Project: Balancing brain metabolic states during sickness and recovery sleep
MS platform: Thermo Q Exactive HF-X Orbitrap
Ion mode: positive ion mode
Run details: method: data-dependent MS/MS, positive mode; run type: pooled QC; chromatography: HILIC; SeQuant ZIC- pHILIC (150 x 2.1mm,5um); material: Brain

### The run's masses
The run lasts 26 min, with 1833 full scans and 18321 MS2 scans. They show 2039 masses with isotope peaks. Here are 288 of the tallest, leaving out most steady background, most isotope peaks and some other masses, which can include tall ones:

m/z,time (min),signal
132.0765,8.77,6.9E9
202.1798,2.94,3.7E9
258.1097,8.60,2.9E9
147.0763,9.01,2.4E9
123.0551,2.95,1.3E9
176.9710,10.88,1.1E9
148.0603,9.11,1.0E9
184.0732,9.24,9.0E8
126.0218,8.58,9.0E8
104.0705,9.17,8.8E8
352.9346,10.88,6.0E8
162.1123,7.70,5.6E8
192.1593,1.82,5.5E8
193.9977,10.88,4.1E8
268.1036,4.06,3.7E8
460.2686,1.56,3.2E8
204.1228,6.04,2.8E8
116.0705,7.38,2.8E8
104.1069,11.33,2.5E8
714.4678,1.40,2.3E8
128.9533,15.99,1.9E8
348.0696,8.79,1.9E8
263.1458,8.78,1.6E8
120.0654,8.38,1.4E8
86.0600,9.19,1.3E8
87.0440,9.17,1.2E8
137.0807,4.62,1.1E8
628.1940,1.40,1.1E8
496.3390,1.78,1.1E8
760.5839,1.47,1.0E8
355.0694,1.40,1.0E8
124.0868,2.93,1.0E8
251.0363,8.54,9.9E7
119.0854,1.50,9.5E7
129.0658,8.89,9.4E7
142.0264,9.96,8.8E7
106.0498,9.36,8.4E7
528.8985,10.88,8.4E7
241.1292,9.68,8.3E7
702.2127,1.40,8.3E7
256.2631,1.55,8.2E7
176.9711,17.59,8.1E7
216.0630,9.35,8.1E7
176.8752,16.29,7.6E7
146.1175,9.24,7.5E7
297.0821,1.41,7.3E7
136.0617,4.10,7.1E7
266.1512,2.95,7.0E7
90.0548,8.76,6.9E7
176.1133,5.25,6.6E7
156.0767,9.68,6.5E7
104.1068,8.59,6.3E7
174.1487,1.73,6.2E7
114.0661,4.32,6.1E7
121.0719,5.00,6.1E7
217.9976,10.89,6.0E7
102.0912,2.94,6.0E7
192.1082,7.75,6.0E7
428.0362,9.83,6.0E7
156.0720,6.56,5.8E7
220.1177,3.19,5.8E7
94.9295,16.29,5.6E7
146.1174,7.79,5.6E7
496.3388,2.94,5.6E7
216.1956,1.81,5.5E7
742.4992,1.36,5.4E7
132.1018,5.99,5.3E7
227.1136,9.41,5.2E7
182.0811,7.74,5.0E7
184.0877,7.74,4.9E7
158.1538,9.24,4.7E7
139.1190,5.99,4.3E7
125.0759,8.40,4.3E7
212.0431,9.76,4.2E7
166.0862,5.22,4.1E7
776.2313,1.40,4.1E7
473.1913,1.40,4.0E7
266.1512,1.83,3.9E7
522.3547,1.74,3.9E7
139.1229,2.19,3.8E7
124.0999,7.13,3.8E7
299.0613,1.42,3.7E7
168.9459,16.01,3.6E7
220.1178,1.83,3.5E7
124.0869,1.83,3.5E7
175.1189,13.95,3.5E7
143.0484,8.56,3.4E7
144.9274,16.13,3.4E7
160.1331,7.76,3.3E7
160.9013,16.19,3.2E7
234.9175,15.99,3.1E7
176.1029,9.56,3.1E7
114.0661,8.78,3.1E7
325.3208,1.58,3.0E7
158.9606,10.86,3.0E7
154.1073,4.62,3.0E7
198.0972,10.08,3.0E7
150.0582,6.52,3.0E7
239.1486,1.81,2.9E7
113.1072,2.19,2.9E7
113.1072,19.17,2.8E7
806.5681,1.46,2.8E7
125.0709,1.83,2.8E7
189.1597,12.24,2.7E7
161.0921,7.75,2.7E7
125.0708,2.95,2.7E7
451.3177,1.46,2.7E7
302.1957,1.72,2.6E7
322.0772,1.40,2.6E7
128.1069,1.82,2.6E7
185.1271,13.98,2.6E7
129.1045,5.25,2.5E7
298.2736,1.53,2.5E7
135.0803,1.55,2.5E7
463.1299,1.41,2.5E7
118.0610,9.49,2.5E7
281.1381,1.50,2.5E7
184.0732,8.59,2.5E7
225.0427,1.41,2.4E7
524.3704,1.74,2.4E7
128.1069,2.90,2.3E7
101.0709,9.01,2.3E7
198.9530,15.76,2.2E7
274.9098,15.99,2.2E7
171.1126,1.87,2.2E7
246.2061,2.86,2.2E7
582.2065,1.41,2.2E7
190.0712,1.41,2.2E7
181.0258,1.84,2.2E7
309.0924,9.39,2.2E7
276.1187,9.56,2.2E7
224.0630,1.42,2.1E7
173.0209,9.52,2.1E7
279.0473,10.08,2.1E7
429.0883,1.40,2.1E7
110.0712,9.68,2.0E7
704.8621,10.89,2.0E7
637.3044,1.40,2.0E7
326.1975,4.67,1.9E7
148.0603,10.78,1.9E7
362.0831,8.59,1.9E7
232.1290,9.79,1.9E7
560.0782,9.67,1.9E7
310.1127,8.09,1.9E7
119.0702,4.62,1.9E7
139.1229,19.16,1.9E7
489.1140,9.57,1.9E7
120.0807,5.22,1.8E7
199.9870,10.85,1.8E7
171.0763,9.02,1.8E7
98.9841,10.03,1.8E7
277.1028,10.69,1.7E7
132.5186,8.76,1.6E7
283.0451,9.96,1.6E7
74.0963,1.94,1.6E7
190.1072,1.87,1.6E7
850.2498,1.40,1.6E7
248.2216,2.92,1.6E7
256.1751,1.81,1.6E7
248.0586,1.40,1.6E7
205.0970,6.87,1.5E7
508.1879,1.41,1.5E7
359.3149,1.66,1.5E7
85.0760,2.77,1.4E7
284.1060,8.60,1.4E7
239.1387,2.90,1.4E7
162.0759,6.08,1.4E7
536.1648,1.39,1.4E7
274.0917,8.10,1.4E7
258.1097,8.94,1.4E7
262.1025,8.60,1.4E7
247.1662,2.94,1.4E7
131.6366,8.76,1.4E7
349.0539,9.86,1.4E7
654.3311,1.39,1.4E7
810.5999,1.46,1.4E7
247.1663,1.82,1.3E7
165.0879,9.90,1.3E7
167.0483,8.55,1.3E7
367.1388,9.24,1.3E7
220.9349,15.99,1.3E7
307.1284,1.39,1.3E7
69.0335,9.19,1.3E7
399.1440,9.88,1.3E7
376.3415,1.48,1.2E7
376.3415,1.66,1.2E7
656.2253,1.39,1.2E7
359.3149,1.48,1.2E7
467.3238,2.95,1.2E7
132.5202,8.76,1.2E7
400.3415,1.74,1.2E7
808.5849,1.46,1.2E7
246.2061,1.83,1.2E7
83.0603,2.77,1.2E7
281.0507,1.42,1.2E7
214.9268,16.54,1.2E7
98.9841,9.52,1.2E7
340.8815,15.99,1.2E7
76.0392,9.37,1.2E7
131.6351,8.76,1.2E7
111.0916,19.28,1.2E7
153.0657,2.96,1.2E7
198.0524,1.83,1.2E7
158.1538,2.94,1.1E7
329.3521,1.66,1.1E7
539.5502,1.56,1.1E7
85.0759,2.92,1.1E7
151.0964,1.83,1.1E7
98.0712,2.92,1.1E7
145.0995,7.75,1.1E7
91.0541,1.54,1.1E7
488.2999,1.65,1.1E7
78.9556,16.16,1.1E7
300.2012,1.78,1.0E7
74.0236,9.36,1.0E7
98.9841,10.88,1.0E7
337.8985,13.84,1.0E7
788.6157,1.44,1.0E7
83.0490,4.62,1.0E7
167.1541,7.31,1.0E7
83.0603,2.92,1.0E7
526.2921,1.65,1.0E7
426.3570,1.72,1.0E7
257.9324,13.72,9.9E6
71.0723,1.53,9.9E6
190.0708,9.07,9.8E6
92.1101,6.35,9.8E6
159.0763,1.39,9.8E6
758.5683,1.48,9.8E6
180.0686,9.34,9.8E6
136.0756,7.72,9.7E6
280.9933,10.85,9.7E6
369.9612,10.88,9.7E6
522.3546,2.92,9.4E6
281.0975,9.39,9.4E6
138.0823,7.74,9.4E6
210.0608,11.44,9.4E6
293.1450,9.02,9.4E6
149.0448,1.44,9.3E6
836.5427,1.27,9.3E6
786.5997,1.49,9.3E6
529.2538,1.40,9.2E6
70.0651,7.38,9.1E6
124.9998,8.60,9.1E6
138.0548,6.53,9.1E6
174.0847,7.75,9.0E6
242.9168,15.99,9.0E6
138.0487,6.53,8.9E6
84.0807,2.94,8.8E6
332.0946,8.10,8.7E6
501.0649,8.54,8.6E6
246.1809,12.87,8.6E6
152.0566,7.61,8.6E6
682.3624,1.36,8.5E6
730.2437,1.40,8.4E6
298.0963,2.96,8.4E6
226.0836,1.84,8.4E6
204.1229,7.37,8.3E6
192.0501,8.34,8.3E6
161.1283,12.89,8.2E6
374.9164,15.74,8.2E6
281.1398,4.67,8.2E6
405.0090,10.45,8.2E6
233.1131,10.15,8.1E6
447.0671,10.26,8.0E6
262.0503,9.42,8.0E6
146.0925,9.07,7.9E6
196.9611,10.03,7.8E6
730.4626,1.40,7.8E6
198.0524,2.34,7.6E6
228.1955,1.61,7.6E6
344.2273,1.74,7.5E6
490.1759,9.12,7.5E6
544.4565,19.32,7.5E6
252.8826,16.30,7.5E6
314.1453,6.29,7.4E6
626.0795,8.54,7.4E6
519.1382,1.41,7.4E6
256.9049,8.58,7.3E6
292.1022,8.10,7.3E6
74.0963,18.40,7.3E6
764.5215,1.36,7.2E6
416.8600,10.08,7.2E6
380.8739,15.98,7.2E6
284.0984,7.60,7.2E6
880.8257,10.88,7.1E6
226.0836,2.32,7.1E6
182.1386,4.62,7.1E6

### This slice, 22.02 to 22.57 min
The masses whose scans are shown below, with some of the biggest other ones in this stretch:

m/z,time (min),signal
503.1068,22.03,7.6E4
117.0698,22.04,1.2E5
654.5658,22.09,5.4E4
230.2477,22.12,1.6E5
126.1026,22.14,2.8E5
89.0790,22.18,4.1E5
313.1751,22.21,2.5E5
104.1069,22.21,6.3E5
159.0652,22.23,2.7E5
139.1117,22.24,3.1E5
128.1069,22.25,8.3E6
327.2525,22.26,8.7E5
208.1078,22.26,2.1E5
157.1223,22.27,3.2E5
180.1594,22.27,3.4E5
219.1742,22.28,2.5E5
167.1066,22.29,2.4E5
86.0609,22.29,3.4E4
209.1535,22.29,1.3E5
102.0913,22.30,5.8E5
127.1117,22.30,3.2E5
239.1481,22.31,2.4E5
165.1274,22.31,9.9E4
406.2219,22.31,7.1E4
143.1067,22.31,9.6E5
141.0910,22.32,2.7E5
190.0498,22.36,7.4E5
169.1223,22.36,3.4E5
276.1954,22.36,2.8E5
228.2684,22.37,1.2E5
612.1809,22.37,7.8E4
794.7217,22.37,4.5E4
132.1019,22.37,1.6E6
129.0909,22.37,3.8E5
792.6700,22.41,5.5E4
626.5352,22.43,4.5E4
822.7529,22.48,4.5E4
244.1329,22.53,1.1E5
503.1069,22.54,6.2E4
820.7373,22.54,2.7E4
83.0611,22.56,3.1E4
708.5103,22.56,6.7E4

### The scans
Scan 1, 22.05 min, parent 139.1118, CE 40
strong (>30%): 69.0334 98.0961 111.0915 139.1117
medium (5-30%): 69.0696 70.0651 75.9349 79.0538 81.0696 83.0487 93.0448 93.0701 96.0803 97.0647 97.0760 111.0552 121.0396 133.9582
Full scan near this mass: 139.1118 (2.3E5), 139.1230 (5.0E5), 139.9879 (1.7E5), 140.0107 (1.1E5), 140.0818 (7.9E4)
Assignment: By mass alone: 111.0915 C6H11N2+, 98.0961 C6H12N+, 97.0760 C5H9N2+, 97.0647 C6H9O+, 96.0803 C6H10N+, 93.0701 C7H9+, 83.0487 C5H7O+, 81.0696 C6H9+, 79.0538 C6H7+, 70.0651 C4H8N+, 69.0696 C5H9+, 69.0334 C4H5O+. Possible markers: 70.0651 (proline immonium). No confident formula. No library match. The spectrum may be mixed.

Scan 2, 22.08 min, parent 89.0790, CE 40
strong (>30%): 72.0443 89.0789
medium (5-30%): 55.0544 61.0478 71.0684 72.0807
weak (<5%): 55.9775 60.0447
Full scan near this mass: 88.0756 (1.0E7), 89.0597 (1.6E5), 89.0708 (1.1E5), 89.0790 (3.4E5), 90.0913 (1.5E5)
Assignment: Likely formula C4H9NO ([M+H]+, ion C4H10NO+). What was isolated is the M+1 isotope of that ion. Confidence 0.92. The spectrum may be mixed.

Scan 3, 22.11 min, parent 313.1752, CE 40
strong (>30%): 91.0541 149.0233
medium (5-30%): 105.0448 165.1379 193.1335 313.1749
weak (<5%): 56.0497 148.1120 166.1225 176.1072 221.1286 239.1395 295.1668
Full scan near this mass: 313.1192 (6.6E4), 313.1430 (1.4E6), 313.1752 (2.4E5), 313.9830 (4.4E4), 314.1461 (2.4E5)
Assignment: Tentative formulas, best first: C15H25N2O5+ 0.95. If right, neutral C15H24N2O5, [M+H]+. If C15H25N2O5+: assigned ions: 193.1335 C11H17N2O+, 165.1379 C10H17N2+, 149.0233 C8H5O3+, 148.1120 C10H14N+, 105.0448 C6H5N2+, 91.0541 C7H7+. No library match. The spectrum may be mixed.

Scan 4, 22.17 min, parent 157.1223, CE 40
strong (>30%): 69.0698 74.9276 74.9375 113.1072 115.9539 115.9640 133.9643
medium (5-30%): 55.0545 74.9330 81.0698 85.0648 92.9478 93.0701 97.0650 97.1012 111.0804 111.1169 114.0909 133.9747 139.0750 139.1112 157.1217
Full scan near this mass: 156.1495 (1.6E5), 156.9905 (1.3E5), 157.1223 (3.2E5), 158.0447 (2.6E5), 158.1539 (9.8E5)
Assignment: Likely formula C9H16O2 ([M+H]+, ion C9H17O2+). Some main peaks are unassigned, so the spectrum may be mixed. The spectrum may be mixed.

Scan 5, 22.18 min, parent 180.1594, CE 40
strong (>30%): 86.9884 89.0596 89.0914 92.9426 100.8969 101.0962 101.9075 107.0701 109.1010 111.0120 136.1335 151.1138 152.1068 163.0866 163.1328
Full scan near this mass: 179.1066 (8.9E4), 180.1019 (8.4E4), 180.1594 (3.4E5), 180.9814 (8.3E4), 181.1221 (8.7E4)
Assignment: Tentative composition C8H22NO3+.

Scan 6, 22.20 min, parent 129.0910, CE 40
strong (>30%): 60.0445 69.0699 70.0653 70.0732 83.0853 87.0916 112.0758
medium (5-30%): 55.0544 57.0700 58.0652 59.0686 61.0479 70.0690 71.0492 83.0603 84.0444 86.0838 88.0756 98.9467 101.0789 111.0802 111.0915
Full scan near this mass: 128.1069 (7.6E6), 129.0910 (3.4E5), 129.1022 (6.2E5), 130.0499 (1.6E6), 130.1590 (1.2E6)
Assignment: Precursor loses CH2O2 to 83.0853, C2H4O2 to 69.0699. By mass alone: 111.0802 C7H11O+, 88.0756 C4H10NO+, 87.0916 C4H11N2+, 84.0444 C4H6NO+, 83.0853 C6H11+, 83.0603 C4H7N2+, 71.0492 C4H7O+, 70.0653 C4H8N+, 69.0699 C5H9+, 60.0445 C2H6NO+, 58.0652 C3H8N+, 57.0700 C4H9+, 55.0544 C4H7+. Possible markers: 84.0444 (glutamate or glutamine fragment), 70.0653 (proline immonium). No confident formula. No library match. The spectrum may be mixed.

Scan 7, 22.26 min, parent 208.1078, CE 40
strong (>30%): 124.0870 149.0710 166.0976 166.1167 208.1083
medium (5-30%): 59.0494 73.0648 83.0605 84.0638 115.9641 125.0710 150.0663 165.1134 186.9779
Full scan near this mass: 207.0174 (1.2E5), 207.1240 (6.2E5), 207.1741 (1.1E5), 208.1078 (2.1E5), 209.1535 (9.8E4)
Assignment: Composition C10H14N3O2+; not identified further. Confidence 0.99.
Fragment ions:
208.1083 precursor
166.0976 C8H12N3O+ (loss of C2H2O)
150.0663 C7H8N3O+ (loss of C3H6O)
149.0710 C8H9N2O+ (loss of C2H5NO)
125.0710 C6H9N2O+ (loss of C4H5NO)
124.0870 C6H10N3+ (loss of C4H4O2)
83.0605 C4H7N2+ (loss of C6H7NO2)
73.0648 C4H9O+ (loss of C6H5N3O)
59.0494 C3H7O+ (loss of C7H7N3O)

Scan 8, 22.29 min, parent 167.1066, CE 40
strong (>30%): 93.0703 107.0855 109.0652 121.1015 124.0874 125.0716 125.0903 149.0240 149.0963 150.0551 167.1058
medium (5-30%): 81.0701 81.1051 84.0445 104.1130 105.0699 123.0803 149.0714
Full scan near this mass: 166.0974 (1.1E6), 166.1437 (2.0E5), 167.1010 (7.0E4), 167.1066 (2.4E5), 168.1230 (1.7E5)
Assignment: Composition C10H15O2+; not identified further. Confidence 0.99. The spectrum may be mixed.
Fragment ions:
167.1058 precursor
149.0963 C10H13O+ (loss of H2O)
123.0803 C8H11O+ (loss of C2H4O)
121.1015 C9H13+ (loss of CH2O2)
109.0652 C7H9O+ (loss of C3H6O)
107.0855 C8H11+ (loss of C2H4O2)
105.0699 C8H9+ (loss of C2H6O2)
93.0703 C7H9+ (loss of C3H6O2)
81.0701 C6H9+ (loss of C4H6O2)

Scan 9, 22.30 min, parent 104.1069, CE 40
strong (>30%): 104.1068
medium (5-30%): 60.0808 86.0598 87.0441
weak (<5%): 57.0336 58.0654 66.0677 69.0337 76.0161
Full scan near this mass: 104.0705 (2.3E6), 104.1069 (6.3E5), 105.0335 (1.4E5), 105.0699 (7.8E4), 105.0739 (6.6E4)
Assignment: Composition C5H14NO+; not identified further. This scan alone may not settle the call. The spectrum may be mixed.

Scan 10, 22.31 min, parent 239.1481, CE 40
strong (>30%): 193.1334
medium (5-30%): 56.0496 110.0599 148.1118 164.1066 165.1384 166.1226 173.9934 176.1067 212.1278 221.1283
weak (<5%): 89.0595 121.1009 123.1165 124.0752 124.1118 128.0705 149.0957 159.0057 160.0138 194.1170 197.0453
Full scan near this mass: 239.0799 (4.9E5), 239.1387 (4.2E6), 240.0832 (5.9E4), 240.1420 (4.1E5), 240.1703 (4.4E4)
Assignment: By mass alone: 165.1384 C10H17N2+, 164.1066 C10H14NO+, 110.0599 C6H8NO+, 56.0496 C3H6N+. No confident formula. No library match. The spectrum may be mixed.

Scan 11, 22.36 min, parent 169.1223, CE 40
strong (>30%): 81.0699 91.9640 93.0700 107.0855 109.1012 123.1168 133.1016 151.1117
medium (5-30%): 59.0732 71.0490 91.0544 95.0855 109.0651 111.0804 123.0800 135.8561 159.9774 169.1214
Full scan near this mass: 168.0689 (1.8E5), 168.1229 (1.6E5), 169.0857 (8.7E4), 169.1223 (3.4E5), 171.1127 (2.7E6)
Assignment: Likely formula C10H16O2 ([M+H]+, ion C10H17O2+). Confidence 0.97. Likely class: Lactones.
Fragment ions:
169.1214 precursor
151.1117 C10H15O+ (loss of H2O)
133.1016 C10H13+ (loss of 2 H2O)
123.1168 C9H15+ (loss of CH2O2)
123.0800 C8H11O+ (loss of C2H6O)
111.0804 C7H11O+ (loss of C3H6O)
109.1012 C8H13+ (loss of C2H4O2)
109.0651 C7H9O+ (loss of C3H8O)
107.0855 C8H11+ (loss of C2H6O2)
95.0855 C7H11+ (loss of C3H6O2)
93.0700 C7H9+ (loss of C3H8O2)
91.0544 C7H7+
81.0699 C6H9+ (loss of C4H8O2)
71.0490 C4H7O+ (loss of C6H10O)

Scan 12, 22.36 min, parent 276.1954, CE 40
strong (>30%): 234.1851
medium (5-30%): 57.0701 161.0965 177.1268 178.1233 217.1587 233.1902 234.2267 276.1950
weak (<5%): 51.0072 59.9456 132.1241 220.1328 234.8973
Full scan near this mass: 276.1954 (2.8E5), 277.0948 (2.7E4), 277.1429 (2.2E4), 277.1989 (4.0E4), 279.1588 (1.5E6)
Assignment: Composition C17H26NO2+; not identified further. Confidence 0.93.
Possible structures for C17H25NO2 [M+H]+ (probability):
CC(C)(C)c1cc(C2CC(=O)N2)cc(C(C)(C)C)c1O (in silico): 0.10
3-(3,5-ditert-butyl-2-hydroxyphenyl)prop-2-enamide, CC(C)(C)c1cc(C=CC(N)=O)c(O)c(C(C)(C)C)c1: 0.03
other: 0.87
Fragment ions:
276.1950 precursor
234.1851 C15H24NO+ (loss of C2H2O)
233.1902 C16H25O+ (loss of HNCO)
220.1328 C13H18NO2+ (loss of C4H8)
217.1587 C15H21O+ (loss of C2H5NO)
178.1233 C11H16NO+ (loss of C6H10O)
177.1268 C12H17O+ (loss of C5H9NO)
161.0965 C11H13O+ (loss of C6H13NO)
57.0701 C4H9+

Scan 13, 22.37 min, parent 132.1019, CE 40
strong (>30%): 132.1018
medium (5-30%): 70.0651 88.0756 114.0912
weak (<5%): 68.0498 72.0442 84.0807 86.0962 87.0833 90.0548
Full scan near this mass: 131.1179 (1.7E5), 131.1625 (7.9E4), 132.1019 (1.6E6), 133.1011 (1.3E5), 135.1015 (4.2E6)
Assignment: Formula C6H13NO2, ion [M+H]+. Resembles 4-(2-Hydroxyethyl)morpholine (C1CN(CCO)CCO1) but not peak for peak; possibly an isomer.
Fragment ions:
132.1018 precursor
114.0912 C6H12NO+ (loss of H2O)
88.0756 C4H10NO+ (loss of C2H4O)
86.0962 C5H12N+ (loss of CH2O2)
84.0807 C5H10N+ (loss of CH4O2)
70.0651 C4H8N+ (loss of C2H6O2)

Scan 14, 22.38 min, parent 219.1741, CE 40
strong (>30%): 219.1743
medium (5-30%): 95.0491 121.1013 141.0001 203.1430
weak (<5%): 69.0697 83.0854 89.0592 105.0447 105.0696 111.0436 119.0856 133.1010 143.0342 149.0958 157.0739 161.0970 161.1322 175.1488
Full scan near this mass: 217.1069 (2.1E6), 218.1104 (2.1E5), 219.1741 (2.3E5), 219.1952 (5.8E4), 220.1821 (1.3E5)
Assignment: Composition C15H23O+; not identified further. Confidence 1.00.
Fragment ions:
219.1743 precursor
203.1430 C14H19O+ (loss of CH4)
175.1488 C13H19+ (loss of C2H4O)
161.1322 C12H17+ (loss of C3H6O)
149.0958 C10H13O+ (loss of C5H10)
133.1010 C10H13+ (loss of C5H10O)
121.1013 C9H13+ (loss of C6H10O)
119.0856 C9H11+ (loss of C6H12O)
105.0696 C8H9+ (loss of C7H14O)
95.0491 C6H7O+ (loss of C9H16)
83.0854 C6H11+ (loss of C9H12O)
69.0697 C5H9+ (loss of C10H14O)

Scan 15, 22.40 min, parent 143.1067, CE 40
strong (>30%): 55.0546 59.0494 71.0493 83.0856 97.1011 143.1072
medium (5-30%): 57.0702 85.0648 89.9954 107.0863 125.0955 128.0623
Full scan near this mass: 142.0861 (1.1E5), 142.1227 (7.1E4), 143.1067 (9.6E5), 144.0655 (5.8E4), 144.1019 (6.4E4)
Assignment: Likely formula C8H14O2 ([M+H]+, ion C8H15O2+). Confidence 0.75.
Fragment ions:
143.1072 precursor
125.0955 C8H13O+ (loss of H2O)
107.0863 C8H11+ (loss of 2 H2O)
97.1011 C7H13+ (loss of CH2O2)
85.0648 C5H9O+ (loss of C3H6O)
83.0856 C6H11+ (loss of C2H4O2)
71.0493 C4H7O+ (loss of C4H8O)
59.0494 C3H7O+ (loss of C5H8O)
57.0702 C4H9+ (loss of C4H6O2)
55.0546 C4H7+ (loss of C4H8O2)

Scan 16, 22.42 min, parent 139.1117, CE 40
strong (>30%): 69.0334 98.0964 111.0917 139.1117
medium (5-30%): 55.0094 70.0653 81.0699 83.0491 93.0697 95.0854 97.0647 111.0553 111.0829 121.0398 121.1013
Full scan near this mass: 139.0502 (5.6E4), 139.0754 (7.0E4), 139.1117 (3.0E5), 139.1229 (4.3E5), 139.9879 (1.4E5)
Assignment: Precursor loses H2O to 121.1013, C3H6 to 97.0647, C2H6O to 93.0697. By mass alone: 121.1013 C9H13+, 111.0917 C6H11N2+, 98.0964 C6H12N+, 97.0647 C6H9O+, 95.0854 C7H11+, 93.0697 C7H9+, 83.0491 C5H7O+, 81.0699 C6H9+, 70.0653 C4H8N+, 69.0334 C4H5O+. Possible markers: 70.0653 (proline immonium). No confident formula. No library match. The spectrum may be mixed.

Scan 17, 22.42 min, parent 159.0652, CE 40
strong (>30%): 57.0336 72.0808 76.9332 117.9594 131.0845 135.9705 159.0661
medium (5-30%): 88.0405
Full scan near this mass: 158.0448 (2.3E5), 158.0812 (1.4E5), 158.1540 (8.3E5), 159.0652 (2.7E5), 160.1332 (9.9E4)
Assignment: Tentative composition C7H11O4+.

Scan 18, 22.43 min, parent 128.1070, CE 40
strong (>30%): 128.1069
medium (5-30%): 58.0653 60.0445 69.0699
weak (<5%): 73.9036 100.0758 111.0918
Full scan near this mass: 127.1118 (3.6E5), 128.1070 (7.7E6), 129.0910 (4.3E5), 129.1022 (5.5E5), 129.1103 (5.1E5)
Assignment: Composition C7H14NO+; not identified further. Confidence 1.00.
Fragment ions:
128.1069 precursor
100.0758 C5H10NO+ (loss of C2H4)
69.0699 C5H9+ (loss of C2H5NO)
60.0445 C2H6NO+ (loss of C5H8)
58.0653 C3H8N+ (loss of C4H6O)

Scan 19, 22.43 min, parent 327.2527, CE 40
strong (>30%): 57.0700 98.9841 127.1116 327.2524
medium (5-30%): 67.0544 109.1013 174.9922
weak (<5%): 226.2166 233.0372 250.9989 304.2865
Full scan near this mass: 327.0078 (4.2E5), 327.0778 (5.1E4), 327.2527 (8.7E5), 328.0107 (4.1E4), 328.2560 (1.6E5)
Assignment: Composition C19H35O4+; not identified further. Possibly formed in the source. Confidence 0.98.
Fragment ions:
327.2524 precursor
127.1116 C8H15O+
109.1013 C8H13+
67.0544 C5H7+
57.0700 C4H9+

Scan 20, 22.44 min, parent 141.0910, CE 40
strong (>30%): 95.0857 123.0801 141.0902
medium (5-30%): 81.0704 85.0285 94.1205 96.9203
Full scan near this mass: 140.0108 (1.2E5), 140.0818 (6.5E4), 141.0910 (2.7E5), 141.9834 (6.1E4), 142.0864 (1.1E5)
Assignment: Composition C8H13O2+; not identified further. Confidence 1.00.
Fragment ions:
141.0902 precursor
123.0801 C8H11O+ (loss of H2O)
95.0857 C7H11+ (loss of CH2O2)
85.0285 C4H5O2+ (loss of C4H8)
81.0704 C6H9+ (loss of C2H4O2)

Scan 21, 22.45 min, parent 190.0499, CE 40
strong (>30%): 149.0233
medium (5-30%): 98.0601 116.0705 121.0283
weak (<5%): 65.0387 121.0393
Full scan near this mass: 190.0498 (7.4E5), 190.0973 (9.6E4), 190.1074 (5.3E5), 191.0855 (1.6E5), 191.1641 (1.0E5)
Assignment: Tentative composition C10H8NO3+. Confidence 0.86.
Fragment ions:
149.0233 C8H5O3+ (loss of C2H3N)
121.0283 C7H5O2+ (loss of C3H3NO)

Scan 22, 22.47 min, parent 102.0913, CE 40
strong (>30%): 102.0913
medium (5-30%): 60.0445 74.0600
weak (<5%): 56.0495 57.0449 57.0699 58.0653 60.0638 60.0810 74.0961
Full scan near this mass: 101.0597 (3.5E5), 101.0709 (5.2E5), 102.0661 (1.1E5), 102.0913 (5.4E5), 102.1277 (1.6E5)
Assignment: Composition C5H12NO+; not identified further. Confidence 1.00. Likely class: Carboxylic acids and derivatives.
Fragment ions:
102.0913 precursor
74.0961 C4H12N+ (loss of CO)
74.0600 C3H8NO+ (loss of C2H4)
60.0810 C3H10N+ (loss of C2H2O)
60.0445 C2H6NO+ (loss of C3H6)
58.0653 C3H8N+ (loss of C2H4O)
57.0699 C4H9+ (loss of CH3NO)
56.0495 C3H6N+ (loss of C2H6O)

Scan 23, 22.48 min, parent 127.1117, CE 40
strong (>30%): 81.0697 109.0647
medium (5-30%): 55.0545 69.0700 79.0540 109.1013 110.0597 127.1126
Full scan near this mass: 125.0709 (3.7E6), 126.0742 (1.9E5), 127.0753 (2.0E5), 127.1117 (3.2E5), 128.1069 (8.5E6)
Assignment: Composition C8H15O+; not identified further. Possibly formed in the source. Confidence 1.00.
Fragment ions:
127.1126 precursor
109.1013 C8H13+ (loss of H2O)
81.0697 C6H9+ (loss of C2H6O)
79.0540 C6H7+
69.0700 C5H9+ (loss of C3H6O)
55.0545 C4H7+ (loss of C4H8O)

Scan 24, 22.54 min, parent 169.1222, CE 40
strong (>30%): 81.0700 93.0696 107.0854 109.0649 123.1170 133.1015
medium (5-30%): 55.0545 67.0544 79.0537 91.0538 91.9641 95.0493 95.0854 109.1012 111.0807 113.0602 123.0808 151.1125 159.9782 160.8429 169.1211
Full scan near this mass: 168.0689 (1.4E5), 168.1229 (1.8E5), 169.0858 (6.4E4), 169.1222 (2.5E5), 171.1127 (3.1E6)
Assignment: Likely formula C10H16O2 ([M+H]+, ion C10H17O2+). Confidence 0.97. Likely class: Lactones.
Fragment ions:
169.1211 precursor
151.1125 C10H15O+ (loss of H2O)
133.1015 C10H13+ (loss of 2 H2O)
123.1170 C9H15+ (loss of CH2O2)
123.0808 C8H11O+ (loss of C2H6O)
113.0602 C6H9O2+ (loss of C4H8)
111.0807 C7H11O+ (loss of C3H6O)
109.1012 C8H13+ (loss of C2H4O2)
109.0649 C7H9O+ (loss of C3H8O)
107.0854 C8H11+ (loss of C2H6O2)
95.0854 C7H11+ (loss of C3H6O2)
95.0493 C6H7O+ (loss of C4H10O)
93.0696 C7H9+ (loss of C3H8O2)
91.0538 C7H7+
81.0700 C6H9+ (loss of C4H8O2)
79.0537 C6H7+ (loss of C4H10O2)
67.0544 C5H7+ (loss of C5H10O2)
55.0545 C4H7+ (loss of C6H10O2)

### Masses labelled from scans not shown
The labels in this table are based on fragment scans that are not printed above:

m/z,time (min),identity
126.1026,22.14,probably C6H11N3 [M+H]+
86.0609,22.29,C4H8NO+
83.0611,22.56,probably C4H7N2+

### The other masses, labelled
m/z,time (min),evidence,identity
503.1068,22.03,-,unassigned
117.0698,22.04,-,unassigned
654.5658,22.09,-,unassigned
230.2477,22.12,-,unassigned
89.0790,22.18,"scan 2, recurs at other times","perhaps an isotope peak of C4H10NO+ (perhaps background, or a peak's tail)"
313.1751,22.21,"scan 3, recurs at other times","unassigned (perhaps background, or a peak's tail)"
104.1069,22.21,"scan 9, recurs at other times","probably C5H14NO+ (the spectrum may be mixed) (perhaps background, or a peak's tail)"
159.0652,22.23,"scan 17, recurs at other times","tentatively C7H11O4+ (perhaps background, or a peak's tail)"
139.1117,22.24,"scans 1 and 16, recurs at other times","unassigned (perhaps background, or a peak's tail)"
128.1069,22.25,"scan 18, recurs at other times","C7H14NO+ (perhaps background, or a peak's tail)"
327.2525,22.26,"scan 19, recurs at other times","probably C19H35O4+ (perhaps background, or a peak's tail)"
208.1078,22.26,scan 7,C10H14N3O2+
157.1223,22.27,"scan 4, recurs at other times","probably C9H16O2 [M+H]+ (the spectrum may be mixed) (perhaps background, or a peak's tail)"
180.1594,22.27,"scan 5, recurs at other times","tentatively C8H22NO3+ (perhaps background, or a peak's tail)"
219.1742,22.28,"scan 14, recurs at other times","C15H23O+ (perhaps background, or a peak's tail)"
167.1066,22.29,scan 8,C10H15O2+ (the spectrum may be mixed)
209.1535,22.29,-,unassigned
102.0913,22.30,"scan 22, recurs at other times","C5H12NO+ (perhaps background, or a peak's tail)"
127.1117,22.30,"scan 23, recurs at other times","C8H15O+ (perhaps background, or a peak's tail)"
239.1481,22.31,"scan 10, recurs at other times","unassigned (perhaps background, or a peak's tail)"
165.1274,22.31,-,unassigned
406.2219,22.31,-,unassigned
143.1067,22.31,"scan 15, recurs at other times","probably C8H14O2 [M+H]+ (perhaps background, or a peak's tail)"
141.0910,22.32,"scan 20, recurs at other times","C8H13O2+ (perhaps background, or a peak's tail)"
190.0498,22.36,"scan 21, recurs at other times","tentatively C10H8NO3+ (perhaps background, or a peak's tail)"
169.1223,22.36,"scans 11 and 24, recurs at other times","probably C10H16O2 [M+H]+ (perhaps background, or a peak's tail)"
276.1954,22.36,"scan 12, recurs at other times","C17H26NO2+ (perhaps background, or a peak's tail)"
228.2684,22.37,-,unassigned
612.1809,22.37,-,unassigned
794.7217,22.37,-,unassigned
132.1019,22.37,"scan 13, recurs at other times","tentatively 4-(2-Hydroxyethyl)morpholine or an isomer, C6H13NO2 [M+H]+, usually a lab contaminant (perhaps background, or a peak's tail)"
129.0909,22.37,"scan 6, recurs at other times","unassigned (perhaps background, or a peak's tail)"
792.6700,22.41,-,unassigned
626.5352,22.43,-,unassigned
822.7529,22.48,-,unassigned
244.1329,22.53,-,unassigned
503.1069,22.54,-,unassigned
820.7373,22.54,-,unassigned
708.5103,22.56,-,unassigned